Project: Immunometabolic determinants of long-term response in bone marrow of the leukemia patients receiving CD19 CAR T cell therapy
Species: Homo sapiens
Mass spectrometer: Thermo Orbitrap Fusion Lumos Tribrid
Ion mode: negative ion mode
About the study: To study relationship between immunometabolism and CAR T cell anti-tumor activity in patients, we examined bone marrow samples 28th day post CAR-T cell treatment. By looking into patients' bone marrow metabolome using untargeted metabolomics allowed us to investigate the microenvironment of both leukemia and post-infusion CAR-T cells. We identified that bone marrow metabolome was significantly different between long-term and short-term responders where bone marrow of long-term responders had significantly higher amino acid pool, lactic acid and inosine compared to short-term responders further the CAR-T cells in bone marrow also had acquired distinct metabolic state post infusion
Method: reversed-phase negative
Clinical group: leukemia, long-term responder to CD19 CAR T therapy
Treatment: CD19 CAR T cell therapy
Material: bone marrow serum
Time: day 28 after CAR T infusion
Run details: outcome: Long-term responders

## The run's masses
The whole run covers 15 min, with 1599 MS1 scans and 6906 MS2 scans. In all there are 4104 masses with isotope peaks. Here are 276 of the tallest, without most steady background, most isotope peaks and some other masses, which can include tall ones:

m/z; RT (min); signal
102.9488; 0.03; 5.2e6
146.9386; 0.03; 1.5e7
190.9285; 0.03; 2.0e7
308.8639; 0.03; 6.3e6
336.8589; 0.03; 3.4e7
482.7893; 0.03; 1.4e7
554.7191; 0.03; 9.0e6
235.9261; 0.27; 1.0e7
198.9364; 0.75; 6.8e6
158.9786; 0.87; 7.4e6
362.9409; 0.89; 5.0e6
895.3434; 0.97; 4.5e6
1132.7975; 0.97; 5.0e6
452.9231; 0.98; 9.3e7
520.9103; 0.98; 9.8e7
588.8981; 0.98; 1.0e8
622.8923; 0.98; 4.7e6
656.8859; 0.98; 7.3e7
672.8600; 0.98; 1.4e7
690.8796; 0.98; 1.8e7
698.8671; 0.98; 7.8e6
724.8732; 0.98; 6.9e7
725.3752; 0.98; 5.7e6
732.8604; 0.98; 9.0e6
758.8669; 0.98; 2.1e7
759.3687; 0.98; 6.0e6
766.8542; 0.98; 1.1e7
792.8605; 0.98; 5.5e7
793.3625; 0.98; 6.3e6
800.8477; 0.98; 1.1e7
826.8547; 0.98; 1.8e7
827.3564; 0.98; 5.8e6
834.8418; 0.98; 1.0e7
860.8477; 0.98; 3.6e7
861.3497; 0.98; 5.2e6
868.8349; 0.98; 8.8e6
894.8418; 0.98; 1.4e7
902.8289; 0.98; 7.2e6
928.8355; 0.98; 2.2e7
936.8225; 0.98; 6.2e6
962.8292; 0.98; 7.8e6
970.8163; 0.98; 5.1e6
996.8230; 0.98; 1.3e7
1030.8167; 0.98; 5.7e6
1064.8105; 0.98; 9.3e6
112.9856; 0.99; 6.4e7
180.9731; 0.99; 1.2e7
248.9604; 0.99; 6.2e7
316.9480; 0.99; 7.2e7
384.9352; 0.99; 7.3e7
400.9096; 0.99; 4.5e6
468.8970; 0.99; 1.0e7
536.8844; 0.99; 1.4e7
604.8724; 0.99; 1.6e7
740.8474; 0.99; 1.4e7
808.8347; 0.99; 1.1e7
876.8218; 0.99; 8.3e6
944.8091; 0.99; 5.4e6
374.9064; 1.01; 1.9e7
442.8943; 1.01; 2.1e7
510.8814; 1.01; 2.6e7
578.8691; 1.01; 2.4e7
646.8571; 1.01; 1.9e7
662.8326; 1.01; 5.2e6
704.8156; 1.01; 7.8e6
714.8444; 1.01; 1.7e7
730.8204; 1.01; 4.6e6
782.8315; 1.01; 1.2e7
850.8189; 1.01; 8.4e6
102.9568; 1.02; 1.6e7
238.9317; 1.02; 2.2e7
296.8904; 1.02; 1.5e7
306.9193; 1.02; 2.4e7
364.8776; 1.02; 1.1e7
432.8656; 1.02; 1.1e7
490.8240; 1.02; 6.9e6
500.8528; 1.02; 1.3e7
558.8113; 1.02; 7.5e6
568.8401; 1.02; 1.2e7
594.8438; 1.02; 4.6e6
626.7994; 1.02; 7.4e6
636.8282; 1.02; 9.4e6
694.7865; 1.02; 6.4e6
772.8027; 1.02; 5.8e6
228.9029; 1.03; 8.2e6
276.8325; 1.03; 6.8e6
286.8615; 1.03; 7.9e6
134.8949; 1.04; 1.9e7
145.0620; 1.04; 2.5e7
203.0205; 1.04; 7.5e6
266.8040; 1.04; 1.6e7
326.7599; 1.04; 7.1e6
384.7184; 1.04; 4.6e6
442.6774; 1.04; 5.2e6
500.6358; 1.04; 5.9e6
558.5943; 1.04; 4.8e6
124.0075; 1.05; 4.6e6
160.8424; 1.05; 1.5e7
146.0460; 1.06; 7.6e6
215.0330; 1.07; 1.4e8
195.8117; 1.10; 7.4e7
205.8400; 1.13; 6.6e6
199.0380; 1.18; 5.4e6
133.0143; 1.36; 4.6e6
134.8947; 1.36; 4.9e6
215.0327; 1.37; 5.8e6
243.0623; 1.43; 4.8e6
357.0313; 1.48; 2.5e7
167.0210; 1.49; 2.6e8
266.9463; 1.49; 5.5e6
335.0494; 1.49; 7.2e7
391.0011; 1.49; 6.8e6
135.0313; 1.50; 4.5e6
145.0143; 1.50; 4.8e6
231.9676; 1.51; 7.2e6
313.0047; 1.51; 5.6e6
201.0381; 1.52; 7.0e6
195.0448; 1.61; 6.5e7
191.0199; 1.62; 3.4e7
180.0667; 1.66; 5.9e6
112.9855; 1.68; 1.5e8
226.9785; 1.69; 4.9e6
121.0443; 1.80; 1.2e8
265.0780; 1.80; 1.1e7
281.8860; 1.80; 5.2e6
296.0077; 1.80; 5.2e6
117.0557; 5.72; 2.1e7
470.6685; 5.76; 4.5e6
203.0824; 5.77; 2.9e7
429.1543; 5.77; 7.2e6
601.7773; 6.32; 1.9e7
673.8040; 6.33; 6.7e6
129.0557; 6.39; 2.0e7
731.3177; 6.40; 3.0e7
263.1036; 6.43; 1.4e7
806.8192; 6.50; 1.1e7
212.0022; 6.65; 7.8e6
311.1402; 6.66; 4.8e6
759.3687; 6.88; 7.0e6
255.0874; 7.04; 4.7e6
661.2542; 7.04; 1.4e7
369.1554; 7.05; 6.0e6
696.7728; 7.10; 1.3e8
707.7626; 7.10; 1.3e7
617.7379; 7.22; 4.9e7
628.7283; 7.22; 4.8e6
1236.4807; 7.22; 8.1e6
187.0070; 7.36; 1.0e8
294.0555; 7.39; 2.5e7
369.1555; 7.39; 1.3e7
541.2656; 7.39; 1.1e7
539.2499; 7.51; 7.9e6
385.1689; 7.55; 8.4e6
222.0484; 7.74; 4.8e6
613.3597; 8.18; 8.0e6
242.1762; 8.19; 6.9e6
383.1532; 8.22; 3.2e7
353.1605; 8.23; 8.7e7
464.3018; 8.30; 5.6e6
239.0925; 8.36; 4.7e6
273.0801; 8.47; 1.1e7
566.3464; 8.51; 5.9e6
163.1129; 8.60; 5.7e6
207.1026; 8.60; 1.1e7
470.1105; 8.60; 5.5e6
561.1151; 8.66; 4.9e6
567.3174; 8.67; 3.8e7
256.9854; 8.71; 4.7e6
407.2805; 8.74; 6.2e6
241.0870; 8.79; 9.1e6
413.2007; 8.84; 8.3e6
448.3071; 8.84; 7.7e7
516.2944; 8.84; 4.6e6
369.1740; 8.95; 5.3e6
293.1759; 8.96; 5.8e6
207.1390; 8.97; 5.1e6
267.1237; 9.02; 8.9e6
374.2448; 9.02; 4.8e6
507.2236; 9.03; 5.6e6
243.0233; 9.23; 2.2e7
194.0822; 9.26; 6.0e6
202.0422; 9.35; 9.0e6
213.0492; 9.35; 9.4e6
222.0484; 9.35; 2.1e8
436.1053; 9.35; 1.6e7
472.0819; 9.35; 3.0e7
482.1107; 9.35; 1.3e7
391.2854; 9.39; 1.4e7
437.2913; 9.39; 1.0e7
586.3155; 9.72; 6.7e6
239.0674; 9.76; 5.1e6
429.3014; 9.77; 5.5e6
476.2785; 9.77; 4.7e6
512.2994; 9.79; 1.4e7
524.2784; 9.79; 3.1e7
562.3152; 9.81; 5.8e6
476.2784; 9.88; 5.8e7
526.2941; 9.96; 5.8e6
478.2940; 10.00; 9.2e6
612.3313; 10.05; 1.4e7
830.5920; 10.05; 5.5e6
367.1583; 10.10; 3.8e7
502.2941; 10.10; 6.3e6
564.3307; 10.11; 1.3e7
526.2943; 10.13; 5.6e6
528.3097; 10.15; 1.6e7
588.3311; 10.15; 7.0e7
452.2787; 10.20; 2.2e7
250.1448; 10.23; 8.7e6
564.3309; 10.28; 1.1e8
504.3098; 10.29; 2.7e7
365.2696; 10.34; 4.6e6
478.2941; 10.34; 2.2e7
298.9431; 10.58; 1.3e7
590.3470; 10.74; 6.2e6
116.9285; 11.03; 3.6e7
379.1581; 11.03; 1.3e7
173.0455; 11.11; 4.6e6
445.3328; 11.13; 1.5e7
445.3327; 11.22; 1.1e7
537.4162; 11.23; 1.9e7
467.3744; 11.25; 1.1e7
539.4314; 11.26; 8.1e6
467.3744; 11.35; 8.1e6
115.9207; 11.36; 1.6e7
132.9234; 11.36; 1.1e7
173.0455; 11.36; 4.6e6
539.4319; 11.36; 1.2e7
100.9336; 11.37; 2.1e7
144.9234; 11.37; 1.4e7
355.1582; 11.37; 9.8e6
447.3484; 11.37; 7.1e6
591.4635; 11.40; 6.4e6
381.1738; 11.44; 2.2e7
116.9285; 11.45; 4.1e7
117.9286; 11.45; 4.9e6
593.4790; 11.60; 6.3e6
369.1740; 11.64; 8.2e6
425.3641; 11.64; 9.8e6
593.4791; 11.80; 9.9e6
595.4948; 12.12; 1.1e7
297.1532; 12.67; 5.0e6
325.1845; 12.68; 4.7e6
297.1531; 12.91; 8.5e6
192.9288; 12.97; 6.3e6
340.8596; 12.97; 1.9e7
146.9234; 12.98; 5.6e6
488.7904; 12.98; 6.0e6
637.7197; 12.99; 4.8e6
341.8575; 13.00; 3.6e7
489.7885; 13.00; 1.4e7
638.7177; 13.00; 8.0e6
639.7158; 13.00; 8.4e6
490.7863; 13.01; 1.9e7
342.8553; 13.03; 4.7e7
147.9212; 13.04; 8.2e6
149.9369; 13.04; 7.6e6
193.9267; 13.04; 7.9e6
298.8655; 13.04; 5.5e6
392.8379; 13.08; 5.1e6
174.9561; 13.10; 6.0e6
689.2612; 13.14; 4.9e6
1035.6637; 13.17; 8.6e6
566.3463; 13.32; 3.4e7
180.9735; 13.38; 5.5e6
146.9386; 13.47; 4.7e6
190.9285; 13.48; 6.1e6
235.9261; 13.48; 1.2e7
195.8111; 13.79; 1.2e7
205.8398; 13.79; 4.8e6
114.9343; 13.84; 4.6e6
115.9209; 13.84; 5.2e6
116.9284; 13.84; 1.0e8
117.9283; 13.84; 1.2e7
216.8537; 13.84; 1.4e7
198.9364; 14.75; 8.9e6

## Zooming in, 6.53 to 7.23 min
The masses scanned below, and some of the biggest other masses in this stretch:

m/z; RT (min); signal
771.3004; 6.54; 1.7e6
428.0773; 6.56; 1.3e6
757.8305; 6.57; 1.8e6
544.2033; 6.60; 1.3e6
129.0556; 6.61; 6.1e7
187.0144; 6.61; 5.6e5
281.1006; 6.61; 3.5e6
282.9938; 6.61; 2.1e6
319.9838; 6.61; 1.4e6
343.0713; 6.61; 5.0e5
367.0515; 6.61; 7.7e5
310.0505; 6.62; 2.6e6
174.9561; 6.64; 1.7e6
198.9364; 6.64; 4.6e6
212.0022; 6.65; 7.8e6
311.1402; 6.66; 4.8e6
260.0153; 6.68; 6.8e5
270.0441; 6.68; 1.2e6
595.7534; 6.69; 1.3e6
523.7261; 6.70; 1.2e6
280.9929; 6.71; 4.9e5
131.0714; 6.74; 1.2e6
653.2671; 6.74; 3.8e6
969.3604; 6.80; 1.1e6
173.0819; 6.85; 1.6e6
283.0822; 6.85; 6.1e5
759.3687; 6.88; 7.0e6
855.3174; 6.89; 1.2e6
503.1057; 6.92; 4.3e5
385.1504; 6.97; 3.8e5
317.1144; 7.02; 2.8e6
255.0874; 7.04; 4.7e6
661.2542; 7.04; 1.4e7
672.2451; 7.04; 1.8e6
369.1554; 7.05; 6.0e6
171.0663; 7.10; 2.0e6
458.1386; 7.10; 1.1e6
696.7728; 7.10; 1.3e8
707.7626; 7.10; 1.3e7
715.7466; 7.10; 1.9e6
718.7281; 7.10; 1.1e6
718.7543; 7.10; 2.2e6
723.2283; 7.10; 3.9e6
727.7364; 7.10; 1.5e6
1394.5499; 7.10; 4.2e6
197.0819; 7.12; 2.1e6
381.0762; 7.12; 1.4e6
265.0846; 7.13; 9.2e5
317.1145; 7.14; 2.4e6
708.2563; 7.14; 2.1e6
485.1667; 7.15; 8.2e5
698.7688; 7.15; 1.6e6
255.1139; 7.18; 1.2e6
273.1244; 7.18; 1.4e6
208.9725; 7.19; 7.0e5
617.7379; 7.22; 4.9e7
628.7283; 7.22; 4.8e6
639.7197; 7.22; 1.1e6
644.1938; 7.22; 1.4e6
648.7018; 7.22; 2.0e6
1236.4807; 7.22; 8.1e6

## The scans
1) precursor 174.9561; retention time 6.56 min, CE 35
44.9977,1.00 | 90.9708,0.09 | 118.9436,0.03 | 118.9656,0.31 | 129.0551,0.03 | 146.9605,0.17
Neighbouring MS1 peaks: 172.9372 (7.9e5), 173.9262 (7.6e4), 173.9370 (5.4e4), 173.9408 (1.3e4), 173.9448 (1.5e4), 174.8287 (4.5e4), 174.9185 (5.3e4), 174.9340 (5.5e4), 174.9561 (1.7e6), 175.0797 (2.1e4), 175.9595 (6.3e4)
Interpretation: Likely inorganic or metal-containing ion.

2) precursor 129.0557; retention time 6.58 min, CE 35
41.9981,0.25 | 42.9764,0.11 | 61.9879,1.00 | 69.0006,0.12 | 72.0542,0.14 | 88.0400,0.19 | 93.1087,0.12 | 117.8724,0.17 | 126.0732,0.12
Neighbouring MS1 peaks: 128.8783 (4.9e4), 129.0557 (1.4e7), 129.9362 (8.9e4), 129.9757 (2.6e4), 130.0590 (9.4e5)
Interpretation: Best ion formula, uncertain: C6H9O3-. Some main peaks are unassigned, so the spectrum may be mixed.

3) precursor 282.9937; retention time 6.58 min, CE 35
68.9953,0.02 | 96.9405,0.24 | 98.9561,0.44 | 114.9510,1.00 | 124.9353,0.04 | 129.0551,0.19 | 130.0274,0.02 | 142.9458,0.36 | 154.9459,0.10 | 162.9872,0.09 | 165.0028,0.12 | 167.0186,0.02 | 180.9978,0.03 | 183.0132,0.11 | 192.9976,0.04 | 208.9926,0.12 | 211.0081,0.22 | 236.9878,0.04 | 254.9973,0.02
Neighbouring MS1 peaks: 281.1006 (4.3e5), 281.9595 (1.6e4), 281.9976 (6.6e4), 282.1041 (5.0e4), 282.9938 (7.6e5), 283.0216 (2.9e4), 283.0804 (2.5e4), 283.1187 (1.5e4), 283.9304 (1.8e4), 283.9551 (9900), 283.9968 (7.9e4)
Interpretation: Losses from the precursor: C2H2O3 to 208.9926.

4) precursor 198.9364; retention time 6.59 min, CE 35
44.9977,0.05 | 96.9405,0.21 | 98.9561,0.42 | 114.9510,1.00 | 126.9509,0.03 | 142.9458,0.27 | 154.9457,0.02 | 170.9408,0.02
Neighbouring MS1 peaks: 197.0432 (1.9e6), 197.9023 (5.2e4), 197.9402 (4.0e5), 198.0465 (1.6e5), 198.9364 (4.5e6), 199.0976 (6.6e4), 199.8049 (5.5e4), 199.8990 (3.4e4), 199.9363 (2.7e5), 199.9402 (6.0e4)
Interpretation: Likely inorganic or metal-containing ion.

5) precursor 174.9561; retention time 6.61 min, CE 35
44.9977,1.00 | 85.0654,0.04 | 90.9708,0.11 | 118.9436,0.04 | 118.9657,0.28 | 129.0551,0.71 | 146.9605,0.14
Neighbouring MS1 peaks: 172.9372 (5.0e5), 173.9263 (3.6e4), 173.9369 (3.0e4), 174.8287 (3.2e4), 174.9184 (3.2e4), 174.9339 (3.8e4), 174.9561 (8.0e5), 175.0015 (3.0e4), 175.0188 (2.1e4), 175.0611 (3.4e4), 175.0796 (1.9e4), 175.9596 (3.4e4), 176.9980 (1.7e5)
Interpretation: Likely inorganic or metal-containing ion.

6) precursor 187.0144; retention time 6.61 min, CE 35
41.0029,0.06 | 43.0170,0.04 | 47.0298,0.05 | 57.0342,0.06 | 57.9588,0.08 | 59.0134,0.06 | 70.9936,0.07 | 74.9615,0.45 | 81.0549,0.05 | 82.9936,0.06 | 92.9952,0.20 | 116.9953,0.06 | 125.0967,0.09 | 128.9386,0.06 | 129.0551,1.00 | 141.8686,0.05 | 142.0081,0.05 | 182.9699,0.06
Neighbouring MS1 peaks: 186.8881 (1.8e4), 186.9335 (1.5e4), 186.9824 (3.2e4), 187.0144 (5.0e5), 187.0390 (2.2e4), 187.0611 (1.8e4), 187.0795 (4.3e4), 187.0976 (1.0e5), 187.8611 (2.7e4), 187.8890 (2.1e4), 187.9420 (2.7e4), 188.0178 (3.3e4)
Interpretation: No confident match or formula.

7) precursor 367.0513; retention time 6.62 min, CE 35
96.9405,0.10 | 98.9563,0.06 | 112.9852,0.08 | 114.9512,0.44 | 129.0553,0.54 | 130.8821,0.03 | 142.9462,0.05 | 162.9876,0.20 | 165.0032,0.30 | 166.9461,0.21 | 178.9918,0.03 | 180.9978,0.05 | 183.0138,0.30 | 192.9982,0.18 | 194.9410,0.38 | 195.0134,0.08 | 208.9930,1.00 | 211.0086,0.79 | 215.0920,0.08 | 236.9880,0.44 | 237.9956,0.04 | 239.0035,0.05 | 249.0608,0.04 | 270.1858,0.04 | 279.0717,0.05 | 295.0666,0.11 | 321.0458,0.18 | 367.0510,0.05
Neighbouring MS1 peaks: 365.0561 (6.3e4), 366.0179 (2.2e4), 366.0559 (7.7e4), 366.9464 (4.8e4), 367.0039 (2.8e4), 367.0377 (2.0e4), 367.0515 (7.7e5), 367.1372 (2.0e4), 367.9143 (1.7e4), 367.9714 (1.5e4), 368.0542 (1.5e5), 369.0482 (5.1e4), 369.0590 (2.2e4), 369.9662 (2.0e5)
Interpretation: Ranked ion formulas (unconfirmed): C12H15O13- 0.71. Under C12H15O13-: fragments: 279.0717 C10H15O9-, 239.0035 C6H7O10-, 236.9880 C6H5O10-, 211.0086 C5H7O9-, 208.9930 C5H5O9-, 195.0134 C5H7O8-, 192.9982 C5H5O8-, 183.0138 C4H7O8-, 180.9978 C4H5O8-, 165.0032 C4H5O7-, 162.9876 C4H3O7-, 129.0553 C6H9O3-.

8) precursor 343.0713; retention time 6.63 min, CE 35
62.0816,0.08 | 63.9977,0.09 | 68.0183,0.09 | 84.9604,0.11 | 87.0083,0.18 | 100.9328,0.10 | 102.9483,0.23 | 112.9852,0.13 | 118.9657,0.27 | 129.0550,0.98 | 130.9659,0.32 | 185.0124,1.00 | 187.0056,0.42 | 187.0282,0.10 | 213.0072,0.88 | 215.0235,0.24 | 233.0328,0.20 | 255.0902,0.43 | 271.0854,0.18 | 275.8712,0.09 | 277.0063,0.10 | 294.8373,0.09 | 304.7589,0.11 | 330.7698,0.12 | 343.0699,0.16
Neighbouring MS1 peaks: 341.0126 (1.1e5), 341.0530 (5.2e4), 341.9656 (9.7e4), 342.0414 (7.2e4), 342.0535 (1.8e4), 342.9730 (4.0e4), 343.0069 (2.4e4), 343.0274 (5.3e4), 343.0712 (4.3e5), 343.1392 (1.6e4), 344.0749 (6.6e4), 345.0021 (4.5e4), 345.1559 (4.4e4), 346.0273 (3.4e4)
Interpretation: No confident match or formula.

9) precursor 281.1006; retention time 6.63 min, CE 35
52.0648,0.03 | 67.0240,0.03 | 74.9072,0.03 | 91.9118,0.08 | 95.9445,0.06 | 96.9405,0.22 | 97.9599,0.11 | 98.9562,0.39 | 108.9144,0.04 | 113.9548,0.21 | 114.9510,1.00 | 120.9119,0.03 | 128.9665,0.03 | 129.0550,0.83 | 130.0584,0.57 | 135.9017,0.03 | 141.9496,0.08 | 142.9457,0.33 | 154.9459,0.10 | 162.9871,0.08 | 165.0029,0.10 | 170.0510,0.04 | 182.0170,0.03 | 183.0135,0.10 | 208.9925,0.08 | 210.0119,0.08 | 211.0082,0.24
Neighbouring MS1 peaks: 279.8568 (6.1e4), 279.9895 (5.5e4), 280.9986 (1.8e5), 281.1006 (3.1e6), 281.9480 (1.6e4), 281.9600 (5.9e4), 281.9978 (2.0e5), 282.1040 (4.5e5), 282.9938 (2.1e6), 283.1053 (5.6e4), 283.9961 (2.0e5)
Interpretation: Ion formula C12H18NaO6-; adduct and structure open. Another ion of the same compound would help confirm this. Some main peaks are unassigned, so the spectrum may be mixed.

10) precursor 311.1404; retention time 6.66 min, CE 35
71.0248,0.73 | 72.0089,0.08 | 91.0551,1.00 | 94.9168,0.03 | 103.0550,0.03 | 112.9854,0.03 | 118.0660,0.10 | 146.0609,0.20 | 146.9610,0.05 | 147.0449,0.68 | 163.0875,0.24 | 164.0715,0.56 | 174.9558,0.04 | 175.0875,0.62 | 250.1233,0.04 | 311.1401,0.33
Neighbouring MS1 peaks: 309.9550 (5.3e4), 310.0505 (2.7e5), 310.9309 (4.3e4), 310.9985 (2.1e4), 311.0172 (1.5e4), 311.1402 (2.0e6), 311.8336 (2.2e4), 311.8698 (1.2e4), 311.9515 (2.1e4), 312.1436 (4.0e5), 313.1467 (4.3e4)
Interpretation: Ion formula C18H19N2O3-; adduct and structure open.
Peaks: 311.1401 precursor; 250.1233 C17H16NO- loss of CH3NO2; 175.0875 C10H11N2O-; 164.0715 C9H10NO2-; 163.0875 C9H11N2O-; 147.0449 C9H7O2-; 146.0609 C9H8NO-; 118.0660 C8H8N-; 91.0551 C7H7-; 72.0089 C2H2NO2-; 71.0248 C2H3N2O-

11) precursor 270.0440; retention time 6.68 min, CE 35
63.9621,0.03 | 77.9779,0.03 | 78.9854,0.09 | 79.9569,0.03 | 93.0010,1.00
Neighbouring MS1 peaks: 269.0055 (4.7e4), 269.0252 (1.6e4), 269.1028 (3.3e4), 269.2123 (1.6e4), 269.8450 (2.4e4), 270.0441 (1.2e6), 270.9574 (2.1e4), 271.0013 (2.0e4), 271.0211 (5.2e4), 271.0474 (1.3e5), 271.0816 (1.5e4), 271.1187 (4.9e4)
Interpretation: Ion C11H12NO5S-, likely [M-H]- of C11H13NO5S; structure open.
Peaks: 93.0010 C2H5O2S-; 78.9854 CH3O2S-

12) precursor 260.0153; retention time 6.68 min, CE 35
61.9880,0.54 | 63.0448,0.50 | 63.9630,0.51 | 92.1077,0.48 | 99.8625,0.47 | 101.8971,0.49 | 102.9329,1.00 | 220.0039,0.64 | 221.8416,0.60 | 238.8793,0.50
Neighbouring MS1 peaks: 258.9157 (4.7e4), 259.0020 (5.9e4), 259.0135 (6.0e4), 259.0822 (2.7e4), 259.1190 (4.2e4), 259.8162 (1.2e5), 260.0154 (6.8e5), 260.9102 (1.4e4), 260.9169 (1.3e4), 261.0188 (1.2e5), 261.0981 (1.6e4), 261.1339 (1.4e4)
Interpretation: Likely inorganic or metal-containing ion.

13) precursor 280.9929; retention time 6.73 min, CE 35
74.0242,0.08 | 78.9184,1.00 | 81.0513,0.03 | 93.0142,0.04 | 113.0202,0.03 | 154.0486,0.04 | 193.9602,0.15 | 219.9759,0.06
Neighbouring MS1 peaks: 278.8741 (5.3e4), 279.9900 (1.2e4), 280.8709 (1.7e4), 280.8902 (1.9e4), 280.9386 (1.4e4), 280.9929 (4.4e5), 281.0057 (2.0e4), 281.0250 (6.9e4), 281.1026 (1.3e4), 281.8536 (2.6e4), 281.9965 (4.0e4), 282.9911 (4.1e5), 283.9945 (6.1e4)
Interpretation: Ion C11H10BrN2O2-, likely [M-H]- of C11H11BrN2O2; structure open. Class: Indoles and derivatives.
Peaks: 219.9759 C10H7BrN- loss of CH3NO2; 193.9602 C8H5BrN- loss of C3H5NO2; 78.9184 Br-; 74.0242 C2H4NO2-
Candidates for C11H11BrN2O2 [M-H]-, with the chance of each: 5-Bromo-tryptophan, NC(Cc1c[nH]c2ccc(Br)cc12)C(=O)O: 18%; 2-amino-3-(6-bromo-1H-indol-3-yl)propanoic acid, NC(Cc1c[nH]c2cc(Br)ccc12)C(=O)O: 18%; not listed: 64%

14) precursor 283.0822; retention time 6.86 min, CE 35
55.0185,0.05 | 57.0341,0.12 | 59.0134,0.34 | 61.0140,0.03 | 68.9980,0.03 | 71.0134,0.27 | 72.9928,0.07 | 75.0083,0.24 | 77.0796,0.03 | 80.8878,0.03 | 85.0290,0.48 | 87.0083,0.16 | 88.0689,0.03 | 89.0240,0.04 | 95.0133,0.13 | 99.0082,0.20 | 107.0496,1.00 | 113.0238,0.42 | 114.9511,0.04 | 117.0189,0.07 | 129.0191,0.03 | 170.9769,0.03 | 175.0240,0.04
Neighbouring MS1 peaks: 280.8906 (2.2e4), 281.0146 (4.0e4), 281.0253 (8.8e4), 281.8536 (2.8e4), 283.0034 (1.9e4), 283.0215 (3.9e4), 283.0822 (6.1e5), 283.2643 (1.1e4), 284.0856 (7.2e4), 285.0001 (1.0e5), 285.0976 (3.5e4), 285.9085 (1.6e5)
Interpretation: Level 2: P-cresol glucuronide | C13H16O7 | [M-H]- | Cc1ccc(OC2OC(C(=O)O)C(O)C(O)C2O)cc1 A positional isomer or stereoisomer could give the same spectrum.
Peaks: 175.0240 C6H7O6-; 129.0191 C5H5O4-; 117.0189 C4H5O4-; 113.0238 C5H5O3-; 107.0496 C7H7O-; 99.0082 C4H3O3-; 95.0133 C5H3O2-; 89.0240 C3H5O3-; 87.0083 C3H3O3-; 85.0290 C4H5O2-; 75.0083 C2H3O3-; 72.9928 C2HO3-; 71.0134 C3H3O2-; 68.9980 C3HO2-; 59.0134 C2H3O2-; 57.0341 C3H5O-; 55.0185 C3H3O-

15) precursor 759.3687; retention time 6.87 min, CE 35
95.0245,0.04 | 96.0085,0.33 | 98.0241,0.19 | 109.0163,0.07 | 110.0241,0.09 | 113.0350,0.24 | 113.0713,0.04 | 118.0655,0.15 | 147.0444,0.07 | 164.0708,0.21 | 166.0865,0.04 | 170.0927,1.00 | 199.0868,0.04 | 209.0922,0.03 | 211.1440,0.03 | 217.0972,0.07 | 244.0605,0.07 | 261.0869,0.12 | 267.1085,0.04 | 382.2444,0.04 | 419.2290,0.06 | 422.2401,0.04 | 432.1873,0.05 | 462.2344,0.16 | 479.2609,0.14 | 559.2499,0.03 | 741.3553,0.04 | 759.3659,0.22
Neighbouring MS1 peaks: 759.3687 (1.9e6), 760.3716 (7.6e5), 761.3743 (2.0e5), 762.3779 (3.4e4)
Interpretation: Ion C35H51N8O11-, likely [M-H]- of C35H52N8O11; structure open. Class: Carboxylic acids and derivatives.
Peaks: 759.3659 precursor; 432.1873 C20H26N5O6-; 261.0869 C13H13N2O4-; 244.0605 C13H10NO4-; 217.0972 C12H13N2O2-; 170.0927 C7H12N3O2-; 166.0865 C9H12NO2-; 164.0708 C9H10NO2-; 147.0444 C9H7O2-; 118.0655 C8H8N-; 113.0713 C5H9N2O-; 113.0350 C4H5N2O2-; 110.0241 C5H4NO2-; 98.0241 C4H4NO2-; 96.0085 C4H2NO2-

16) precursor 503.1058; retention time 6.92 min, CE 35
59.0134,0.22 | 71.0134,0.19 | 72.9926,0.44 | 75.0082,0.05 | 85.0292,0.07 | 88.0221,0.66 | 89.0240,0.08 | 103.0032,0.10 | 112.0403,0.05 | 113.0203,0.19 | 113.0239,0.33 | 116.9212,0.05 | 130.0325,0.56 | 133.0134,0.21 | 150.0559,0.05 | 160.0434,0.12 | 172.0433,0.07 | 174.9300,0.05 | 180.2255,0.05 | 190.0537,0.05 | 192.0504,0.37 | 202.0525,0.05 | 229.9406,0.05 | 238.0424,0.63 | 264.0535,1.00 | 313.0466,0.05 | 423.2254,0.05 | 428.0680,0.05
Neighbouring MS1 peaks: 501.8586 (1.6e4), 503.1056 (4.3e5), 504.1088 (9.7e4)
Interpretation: Unknown.

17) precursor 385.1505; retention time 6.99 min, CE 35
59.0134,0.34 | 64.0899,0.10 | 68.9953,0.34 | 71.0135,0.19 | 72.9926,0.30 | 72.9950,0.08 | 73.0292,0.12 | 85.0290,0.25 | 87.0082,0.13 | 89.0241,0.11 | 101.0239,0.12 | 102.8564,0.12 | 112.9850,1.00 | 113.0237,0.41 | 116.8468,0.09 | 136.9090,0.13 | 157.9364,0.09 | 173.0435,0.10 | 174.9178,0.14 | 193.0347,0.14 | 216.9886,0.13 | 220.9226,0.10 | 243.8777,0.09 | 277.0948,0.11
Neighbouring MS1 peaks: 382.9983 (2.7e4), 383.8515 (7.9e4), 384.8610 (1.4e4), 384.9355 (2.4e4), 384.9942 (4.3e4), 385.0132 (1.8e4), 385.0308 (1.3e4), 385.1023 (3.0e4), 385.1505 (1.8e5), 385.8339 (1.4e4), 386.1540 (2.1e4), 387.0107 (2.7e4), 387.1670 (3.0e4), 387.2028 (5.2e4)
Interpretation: Best ion formula, uncertain: C18H25O9-. This spectrum alone may not be enough to confirm it.
Peaks: 193.0347 C6H9O7-; 113.0237 C5H5O3-; 101.0239 C4H5O3-; 89.0241 C3H5O3-; 87.0082 C3H3O3-; 85.0290 C4H5O2-; 73.0292 C3H5O2-; 72.9926 C2HO3-; 71.0135 C3H3O2-; 59.0134 C2H3O2-
Candidates for C16H22O7 [M+CH3COO]-, with the chance of each: Eugenyl glucoside, C=CCc1ccc(OC2OC(CO)C(O)C(O)C2O)c(OC)c1: 11%; not listed: 89%

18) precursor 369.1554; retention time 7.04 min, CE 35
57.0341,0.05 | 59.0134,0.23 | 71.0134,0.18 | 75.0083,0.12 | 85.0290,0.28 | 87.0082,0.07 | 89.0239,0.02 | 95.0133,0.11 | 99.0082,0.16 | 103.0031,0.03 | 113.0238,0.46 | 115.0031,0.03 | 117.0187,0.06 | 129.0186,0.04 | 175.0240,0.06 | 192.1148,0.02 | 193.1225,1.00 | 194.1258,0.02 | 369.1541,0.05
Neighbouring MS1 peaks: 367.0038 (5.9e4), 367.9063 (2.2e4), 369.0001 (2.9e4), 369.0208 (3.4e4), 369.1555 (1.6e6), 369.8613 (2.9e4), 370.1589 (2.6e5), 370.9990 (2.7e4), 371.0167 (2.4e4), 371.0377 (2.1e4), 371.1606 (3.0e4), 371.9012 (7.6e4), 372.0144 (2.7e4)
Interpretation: Ion C18H25O8-, likely [M-H]- of C18H26O8; structure open.
Peaks: 369.1541 precursor; 193.1225 C12H17O2-; 175.0240 C6H7O6-; 129.0186 C5H5O4-; 117.0187 C4H5O4-; 113.0238 C5H5O3-; 99.0082 C4H3O3-; 95.0133 C5H3O2-; 87.0082 C3H3O3-; 85.0290 C4H5O2-; 75.0083 C2H3O3-; 71.0134 C3H3O2-; 59.0134 C2H3O2-; 57.0341 C3H5O-

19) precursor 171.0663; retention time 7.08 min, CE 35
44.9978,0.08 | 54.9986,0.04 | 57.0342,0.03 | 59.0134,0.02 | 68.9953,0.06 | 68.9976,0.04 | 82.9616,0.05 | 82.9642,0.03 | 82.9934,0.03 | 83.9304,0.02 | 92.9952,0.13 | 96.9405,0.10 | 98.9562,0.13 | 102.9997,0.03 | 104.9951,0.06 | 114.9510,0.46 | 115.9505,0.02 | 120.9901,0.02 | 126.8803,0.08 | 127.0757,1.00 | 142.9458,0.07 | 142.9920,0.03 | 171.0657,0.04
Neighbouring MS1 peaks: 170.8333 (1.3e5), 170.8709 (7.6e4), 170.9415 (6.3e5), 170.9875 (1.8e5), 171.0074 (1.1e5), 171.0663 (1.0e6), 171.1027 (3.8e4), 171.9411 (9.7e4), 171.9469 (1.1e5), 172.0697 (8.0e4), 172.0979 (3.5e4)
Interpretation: Ion C8H11O4-, likely [M-H]- of C8H12O4; structure open.
Peaks: 171.0657 precursor; 127.0757 C7H11O2- loss of CO2; 68.9976 C3HO2-; 44.9978 CHO2-
Candidates for C8H12O4 [M-H]-, with the chance of each: cyclohexane-1,1-dicarboxylic acid, O=C(O)C1(C(=O)O)CCCCC1: 5%; 2-methylcyclopentane-1,1-dicarboxylic acid, CC1CCCC1(C(=O)O)C(=O)O: 4%; 3,4,4-trimethylpent-2-enedioic acid, CC(=CC(=O)O)C(C)(C)C(=O)O: 3%; 1,3-Cyclohexanedicarboxylic acid, O=C(O)C1CCCC(C(=O)O)C1: 3%; not listed: 85%

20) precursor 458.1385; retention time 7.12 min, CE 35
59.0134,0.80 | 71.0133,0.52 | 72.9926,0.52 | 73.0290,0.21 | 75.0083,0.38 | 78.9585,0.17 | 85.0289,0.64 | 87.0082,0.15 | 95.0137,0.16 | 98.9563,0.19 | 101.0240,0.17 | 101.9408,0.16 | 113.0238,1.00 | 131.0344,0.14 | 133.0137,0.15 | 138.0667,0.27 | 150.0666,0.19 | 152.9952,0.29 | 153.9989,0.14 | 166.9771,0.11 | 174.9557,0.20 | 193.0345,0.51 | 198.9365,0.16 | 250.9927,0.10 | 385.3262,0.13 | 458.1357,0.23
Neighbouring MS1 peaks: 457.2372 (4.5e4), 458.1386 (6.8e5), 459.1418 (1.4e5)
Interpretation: No confident match or formula.

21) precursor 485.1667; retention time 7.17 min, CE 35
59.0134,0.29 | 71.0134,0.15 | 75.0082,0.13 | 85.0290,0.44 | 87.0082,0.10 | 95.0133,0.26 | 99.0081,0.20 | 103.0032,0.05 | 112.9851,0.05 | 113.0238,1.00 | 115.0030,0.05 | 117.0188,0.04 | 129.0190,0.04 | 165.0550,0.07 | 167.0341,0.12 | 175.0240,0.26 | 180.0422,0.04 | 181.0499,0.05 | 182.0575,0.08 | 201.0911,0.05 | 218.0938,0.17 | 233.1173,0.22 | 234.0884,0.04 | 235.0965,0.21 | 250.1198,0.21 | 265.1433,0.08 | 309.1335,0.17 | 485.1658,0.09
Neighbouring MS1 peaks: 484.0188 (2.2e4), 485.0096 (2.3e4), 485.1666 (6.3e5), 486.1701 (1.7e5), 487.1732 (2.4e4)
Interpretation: Ion C22H29O12-, likely [M-H]- of C22H30O12; structure open.
Peaks: 485.1658 precursor; 309.1335 C16H21O6-; 265.1433 C15H21O4-; 250.1198 C14H18O4-•; 235.0965 C13H15O4-; 233.1173 C14H17O3-; 218.0938 C13H14O3-•; 201.0911 C13H13O2-; 181.0499 C9H9O4-; 175.0240 C6H7O6-; 167.0341 C8H7O4-; 165.0550 C9H9O3-; 129.0190 C5H5O4-; 117.0188 C4H5O4-; 115.0030 C4H3O4-; 113.0238 C5H5O3-; 103.0032 C3H3O4-; 99.0081 C4H3O3-; 95.0133 C5H3O2-; 87.0082 C3H3O3-; 85.0290 C4H5O2-; 75.0082 C2H3O3-; 71.0134 C3H3O2-; 59.0134 C2H3O2-

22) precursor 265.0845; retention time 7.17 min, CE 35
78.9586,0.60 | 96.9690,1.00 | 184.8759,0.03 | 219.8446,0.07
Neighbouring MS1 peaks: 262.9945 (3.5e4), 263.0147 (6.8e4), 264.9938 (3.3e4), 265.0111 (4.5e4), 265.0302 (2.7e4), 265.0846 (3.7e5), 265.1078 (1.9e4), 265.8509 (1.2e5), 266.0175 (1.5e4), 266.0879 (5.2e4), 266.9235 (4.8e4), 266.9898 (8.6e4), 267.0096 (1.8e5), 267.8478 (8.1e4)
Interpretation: Ion C10H18O6P-, likely [M-H]- of C10H19O6P; structure open.
Peaks: 96.9690 H2O4P-; 78.9586 O3P-

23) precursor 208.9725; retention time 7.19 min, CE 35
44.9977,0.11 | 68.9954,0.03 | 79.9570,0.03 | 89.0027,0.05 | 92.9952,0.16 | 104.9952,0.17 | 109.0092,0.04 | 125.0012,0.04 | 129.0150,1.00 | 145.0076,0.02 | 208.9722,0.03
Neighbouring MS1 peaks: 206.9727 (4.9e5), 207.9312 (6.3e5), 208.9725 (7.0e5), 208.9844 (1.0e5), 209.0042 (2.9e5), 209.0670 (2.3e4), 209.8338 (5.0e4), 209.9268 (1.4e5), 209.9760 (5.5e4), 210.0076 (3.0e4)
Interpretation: Ion C6H3F2O4S-, likely [M-H]- of C6H4F2O4S; structure open. Class: Organic sulfuric acids and derivatives.
Peaks: 208.9722 precursor; 129.0150 C6H3F2O- loss of SO3; 44.9977 CHO2-
Candidates for C6H4F2O4S [M-H]-, with the chance of each: (2,6-difluorophenyl) hydrogen sulfate, O=S(=O)(O)Oc1c(F)cccc1F: 11%; (2,4-difluorophenyl) hydrogen sulfate, O=S(=O)(O)Oc1ccc(F)cc1F: 7%; not listed: 82%

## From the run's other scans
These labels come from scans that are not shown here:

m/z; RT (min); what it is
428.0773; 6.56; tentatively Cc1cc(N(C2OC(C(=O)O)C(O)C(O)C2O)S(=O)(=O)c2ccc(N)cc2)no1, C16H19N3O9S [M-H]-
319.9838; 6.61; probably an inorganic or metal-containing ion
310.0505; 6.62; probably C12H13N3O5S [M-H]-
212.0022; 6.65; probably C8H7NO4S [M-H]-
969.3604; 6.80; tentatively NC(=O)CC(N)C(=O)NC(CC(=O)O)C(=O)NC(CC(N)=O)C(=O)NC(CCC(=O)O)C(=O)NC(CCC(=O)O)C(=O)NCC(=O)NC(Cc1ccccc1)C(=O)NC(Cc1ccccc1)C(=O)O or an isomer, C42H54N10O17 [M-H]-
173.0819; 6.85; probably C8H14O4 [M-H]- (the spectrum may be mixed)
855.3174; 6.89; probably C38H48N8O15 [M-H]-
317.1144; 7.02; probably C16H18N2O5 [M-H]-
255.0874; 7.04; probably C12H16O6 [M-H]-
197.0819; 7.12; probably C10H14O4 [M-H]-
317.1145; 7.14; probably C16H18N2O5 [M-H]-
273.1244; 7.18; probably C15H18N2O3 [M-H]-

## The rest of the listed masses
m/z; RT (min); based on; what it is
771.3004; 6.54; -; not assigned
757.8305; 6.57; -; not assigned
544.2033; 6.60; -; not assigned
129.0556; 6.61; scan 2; tentatively C6H9O3- (the spectrum may be mixed)
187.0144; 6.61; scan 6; not assigned
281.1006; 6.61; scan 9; probably C12H18NaO6- (the spectrum may be mixed)
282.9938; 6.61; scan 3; not assigned
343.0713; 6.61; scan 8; not assigned
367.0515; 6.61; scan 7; not assigned
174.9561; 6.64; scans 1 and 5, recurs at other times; probably an inorganic or metal-containing ion (perhaps background, or a peak's tail)
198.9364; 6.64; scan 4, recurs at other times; probably an inorganic or metal-containing ion (perhaps background, or a peak's tail)
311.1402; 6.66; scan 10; C18H19N2O3-
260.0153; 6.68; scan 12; probably an inorganic or metal-containing ion
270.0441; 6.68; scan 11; probably C11H13NO5S [M-H]-
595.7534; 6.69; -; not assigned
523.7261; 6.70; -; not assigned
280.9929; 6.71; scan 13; probably C11H11BrN2O2 [M-H]-
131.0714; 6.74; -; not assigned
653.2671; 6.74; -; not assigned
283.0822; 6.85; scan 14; putatively P-cresol glucuronide or an isomer, C13H16O7 [M-H]-
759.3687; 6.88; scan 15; probably C35H52N8O11 [M-H]-
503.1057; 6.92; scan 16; not assigned
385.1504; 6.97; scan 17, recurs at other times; tentatively C18H25O9- (perhaps background, or a peak's tail)
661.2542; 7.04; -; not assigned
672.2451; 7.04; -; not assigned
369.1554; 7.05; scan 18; probably C18H26O8 [M-H]-
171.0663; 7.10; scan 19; probably C8H12O4 [M-H]-
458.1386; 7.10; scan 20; not assigned
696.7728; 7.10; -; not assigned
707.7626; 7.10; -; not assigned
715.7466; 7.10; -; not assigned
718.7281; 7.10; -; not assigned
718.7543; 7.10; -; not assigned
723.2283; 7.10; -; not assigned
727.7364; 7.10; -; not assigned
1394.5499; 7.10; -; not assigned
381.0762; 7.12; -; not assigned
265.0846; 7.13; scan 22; probably C10H19O6P [M-H]-
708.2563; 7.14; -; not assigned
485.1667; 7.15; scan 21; probably C22H30O12 [M-H]-
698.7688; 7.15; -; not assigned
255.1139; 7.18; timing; probably [M-H-H2O]- of the molecule that gives 273.1244 (C15H18N2O3)
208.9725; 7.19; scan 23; probably C6H4F2O4S [M-H]-
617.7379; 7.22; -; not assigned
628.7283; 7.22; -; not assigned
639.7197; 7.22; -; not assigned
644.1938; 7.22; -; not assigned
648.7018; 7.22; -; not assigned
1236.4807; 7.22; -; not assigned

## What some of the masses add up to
- At 7.18 min, 2 masses probably come from one molecule, C15H18N2O3: 273.1244 [M-H]- and 255.1139 [M-H-H2O]-.